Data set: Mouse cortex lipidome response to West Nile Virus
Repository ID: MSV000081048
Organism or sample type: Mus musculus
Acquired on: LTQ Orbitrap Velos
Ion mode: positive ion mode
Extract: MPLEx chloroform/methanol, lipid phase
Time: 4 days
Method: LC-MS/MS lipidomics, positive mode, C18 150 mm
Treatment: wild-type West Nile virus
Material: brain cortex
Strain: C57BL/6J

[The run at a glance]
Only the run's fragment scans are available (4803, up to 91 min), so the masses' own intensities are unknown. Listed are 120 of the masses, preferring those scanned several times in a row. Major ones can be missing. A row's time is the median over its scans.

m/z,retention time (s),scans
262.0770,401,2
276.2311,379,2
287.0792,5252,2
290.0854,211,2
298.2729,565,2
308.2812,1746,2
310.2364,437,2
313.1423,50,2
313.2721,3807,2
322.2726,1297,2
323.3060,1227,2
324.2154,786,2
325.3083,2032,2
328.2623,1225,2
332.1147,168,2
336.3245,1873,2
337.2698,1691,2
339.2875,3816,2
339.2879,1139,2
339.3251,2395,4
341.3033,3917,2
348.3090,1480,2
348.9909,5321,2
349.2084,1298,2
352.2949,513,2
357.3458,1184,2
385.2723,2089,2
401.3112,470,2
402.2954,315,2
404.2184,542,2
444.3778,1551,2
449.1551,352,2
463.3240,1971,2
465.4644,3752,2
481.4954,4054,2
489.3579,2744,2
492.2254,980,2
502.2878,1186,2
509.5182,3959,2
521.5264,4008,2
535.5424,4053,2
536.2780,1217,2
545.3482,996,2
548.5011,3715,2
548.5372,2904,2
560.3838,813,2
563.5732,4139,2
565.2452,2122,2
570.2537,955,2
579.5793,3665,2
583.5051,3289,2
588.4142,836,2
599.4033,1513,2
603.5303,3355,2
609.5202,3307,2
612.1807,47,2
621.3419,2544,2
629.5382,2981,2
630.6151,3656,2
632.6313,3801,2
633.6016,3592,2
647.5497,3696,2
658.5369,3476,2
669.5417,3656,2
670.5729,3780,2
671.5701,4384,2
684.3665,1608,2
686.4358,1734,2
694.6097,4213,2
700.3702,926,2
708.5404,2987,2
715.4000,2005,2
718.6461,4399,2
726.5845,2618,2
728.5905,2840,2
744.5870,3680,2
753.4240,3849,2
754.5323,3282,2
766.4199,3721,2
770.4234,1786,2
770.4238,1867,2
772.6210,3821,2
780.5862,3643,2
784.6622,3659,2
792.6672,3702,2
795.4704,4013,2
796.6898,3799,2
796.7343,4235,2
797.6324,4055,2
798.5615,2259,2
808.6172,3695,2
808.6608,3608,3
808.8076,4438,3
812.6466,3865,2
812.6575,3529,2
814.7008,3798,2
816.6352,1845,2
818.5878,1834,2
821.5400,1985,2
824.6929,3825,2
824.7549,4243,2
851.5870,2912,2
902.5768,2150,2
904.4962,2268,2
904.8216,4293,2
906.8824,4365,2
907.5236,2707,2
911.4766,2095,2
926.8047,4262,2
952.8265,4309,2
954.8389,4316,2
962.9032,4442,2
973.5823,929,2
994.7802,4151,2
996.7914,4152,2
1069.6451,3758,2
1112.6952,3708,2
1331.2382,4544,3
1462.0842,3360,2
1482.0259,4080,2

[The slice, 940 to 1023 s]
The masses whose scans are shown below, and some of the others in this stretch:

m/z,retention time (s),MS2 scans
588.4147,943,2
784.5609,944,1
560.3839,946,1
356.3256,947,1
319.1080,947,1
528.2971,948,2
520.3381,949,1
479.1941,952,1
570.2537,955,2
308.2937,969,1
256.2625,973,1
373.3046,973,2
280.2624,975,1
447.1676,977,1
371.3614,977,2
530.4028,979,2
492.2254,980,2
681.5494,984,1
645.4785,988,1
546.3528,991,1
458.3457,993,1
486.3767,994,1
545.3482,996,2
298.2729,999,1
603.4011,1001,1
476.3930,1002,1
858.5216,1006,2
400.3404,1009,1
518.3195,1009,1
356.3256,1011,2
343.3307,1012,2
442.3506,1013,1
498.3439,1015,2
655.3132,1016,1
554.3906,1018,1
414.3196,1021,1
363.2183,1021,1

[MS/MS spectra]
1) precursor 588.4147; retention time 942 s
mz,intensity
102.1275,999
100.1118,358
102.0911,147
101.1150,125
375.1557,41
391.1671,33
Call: By mass alone: 102.1275 C6H16N+, 102.0911 C5H12NO+, 100.1118 C6H14N+.

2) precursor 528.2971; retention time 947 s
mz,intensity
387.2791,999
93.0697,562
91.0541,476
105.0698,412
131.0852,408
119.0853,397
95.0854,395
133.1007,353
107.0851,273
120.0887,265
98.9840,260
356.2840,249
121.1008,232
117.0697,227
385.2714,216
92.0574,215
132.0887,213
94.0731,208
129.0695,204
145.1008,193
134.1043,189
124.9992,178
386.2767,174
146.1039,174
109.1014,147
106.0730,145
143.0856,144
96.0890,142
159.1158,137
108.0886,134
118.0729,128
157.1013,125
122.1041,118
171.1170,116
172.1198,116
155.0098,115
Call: Mass differences fit C2H8NO4P to 387.2791. Tentative composition C27H45NO7P+. What was isolated is the M+2 isotope of that ion. (p = 0.62)

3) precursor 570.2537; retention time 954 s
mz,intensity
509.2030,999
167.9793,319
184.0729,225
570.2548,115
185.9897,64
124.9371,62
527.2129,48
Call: Formula candidates: C28H46NO5P2S+, score 0.10.

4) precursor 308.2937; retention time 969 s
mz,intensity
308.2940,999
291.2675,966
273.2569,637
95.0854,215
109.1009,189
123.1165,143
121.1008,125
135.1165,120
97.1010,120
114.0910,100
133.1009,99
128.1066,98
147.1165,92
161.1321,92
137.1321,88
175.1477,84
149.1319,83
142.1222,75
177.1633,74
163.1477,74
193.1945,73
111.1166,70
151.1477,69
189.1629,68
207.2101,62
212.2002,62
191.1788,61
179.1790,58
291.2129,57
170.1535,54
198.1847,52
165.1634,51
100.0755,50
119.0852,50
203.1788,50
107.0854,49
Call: Mass differences fit NH3 to 291.2675, H2O + NH3 to 273.2569. Probably FA 20:2 amide, C20H37NO, as [M+H]+. (p = 0.88)

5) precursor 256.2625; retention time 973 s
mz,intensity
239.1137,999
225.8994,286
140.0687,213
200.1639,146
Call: Tentative composition C16H34NO+. Much of the strong signal is not assigned to this ion.

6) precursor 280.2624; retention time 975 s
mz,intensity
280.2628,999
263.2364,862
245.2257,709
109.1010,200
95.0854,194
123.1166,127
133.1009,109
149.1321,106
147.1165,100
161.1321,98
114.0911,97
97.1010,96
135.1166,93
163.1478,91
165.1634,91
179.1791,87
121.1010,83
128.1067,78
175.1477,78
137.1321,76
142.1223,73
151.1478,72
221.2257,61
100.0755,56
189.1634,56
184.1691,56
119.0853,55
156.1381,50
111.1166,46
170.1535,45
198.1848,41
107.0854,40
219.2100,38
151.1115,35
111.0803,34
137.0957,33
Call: Mass differences fit NH3 to 263.2364, H2O + NH3 to 245.2257. Assigned product ions: 263.2364 C18H31O+, 245.2257 C18H29+, 109.1010 C8H13+. Likely formula C18H33NO ([M+H]+, ion C18H34NO+). (p = 0.88)

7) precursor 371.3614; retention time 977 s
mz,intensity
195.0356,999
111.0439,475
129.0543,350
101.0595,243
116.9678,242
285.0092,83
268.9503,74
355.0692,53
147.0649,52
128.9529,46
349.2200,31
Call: By mass alone: 129.0543 C6H9O3+, 111.0439 C6H7O2+, 101.0595 C5H9O2+.

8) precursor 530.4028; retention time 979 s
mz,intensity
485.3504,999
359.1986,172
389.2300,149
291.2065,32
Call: Tentative composition C29H56NO7+. A better scan would help confirm this.

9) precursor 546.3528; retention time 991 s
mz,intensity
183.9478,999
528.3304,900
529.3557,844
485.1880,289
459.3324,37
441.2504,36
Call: The ion is C28H53NO7P+. A better scan would help confirm this. Much of the strong signal is not assigned to this ion.

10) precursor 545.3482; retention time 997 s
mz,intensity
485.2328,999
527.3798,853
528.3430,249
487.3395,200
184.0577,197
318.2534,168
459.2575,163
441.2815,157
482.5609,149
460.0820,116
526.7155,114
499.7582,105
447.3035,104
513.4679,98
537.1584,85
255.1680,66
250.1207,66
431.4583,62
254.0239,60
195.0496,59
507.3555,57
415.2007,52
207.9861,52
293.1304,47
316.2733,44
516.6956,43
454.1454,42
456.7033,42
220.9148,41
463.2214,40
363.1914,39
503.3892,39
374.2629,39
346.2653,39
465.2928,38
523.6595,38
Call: Tentative composition C31H50N2O4P+. Another ion of the same compound would help confirm this. Much of the strong signal is not assigned to this ion.

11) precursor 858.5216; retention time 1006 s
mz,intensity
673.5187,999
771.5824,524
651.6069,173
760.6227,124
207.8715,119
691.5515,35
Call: A weak lead: PS 40:6, C46H78NO10P, [M+Na]+. A better scan would help confirm this. (p = 0.66)

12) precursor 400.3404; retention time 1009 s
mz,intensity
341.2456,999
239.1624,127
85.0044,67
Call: Tentative composition C23H46NO4+. Much of the strong signal is not assigned to this ion.

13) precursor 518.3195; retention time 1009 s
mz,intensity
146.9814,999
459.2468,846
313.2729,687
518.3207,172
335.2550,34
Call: Mass differences fit C3H9N to 459.2468. Peaks explained: 459.2468 C21H41NaO7P+, 313.2729 C19H37O3+, 146.9814 C2H5NaO4P+. A weak lead: LPC 16:0, C24H50NO7P, [M+Na]+. (p = 0.64)

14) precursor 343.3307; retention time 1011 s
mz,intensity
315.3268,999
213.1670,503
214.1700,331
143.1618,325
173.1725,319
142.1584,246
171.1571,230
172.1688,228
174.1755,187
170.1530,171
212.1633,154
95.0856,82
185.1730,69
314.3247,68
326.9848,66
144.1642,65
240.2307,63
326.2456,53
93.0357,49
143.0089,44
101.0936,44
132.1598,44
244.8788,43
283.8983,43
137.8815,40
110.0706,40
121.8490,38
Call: Tentative composition C20H43N2O2+. A better scan would help confirm this. Much of the strong signal is not assigned to this ion.

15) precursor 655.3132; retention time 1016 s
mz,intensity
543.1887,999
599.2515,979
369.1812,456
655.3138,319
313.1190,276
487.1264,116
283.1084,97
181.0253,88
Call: Mass differences fit C4H8 to 599.2515. Formula candidates: C40H44N2NaO5+, score 0.19.

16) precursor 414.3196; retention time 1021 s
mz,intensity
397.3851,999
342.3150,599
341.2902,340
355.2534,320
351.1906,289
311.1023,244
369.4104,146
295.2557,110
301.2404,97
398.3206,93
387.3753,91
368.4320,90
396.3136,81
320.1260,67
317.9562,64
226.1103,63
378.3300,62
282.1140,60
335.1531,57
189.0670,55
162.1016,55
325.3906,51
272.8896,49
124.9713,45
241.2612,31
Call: The ion is C23H44NO5+. A better scan would help confirm this. Much of the strong signal is not assigned to this ion.

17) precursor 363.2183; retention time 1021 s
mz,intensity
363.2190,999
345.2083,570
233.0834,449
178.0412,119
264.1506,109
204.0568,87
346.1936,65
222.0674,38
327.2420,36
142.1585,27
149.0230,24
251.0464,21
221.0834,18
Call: Mass differences fit NH3 to 346.1936, H2O to 345.2083. Fragments: 345.2083 C21H30ClN2+, 264.1506 C16H23ClN+, 233.0834 C13H14ClN2+, 178.0412 C10H9ClN+. Likely formula C21H31ClN2O ([M+H]+, ion C21H32ClN2O+). (p = 0.85)

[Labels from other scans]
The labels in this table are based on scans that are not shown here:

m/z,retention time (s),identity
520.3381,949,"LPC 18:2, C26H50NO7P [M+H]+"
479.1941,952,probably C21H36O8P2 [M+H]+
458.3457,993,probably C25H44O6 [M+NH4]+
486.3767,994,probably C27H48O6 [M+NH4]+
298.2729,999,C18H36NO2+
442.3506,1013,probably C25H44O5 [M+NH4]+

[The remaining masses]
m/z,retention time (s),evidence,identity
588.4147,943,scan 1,unlabelled
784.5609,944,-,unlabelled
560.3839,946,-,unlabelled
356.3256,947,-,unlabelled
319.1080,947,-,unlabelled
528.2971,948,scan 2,perhaps an isotope peak of C27H45NO7P+
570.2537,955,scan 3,unlabelled
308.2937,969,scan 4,"likely FA 20:2 amide, C20H37NO [M+H]+"
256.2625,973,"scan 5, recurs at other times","tentatively C16H34NO+ (the spectrum may be mixed) (perhaps background, or a peak's tail)"
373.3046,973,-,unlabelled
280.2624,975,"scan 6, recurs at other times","probably C18H33NO [M+H]+ (perhaps background, or a peak's tail)"
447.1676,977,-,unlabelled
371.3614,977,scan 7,unlabelled
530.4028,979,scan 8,tentatively C29H56NO7+
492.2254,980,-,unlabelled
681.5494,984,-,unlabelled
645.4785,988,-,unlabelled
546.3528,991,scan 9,probably C28H53NO7P+ (the spectrum may be mixed)
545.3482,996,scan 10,tentatively C31H50N2O4P+ (the spectrum may be mixed)
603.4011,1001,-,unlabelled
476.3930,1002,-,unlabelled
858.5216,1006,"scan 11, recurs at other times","tentatively PS 40:6, C46H78NO10P [M+Na]+ (perhaps background, or a peak's tail)"
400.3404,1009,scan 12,tentatively C23H46NO4+ (the spectrum may be mixed)
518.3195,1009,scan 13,"tentatively LPC 16:0, C24H50NO7P [M+Na]+"
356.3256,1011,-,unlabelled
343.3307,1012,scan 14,tentatively C20H43N2O2+ (the spectrum may be mixed)
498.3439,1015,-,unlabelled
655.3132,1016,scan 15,unlabelled
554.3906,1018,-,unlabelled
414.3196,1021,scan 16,probably C23H44NO5+ (the spectrum may be mixed)
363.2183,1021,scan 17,probably C21H31ClN2O [M+H]+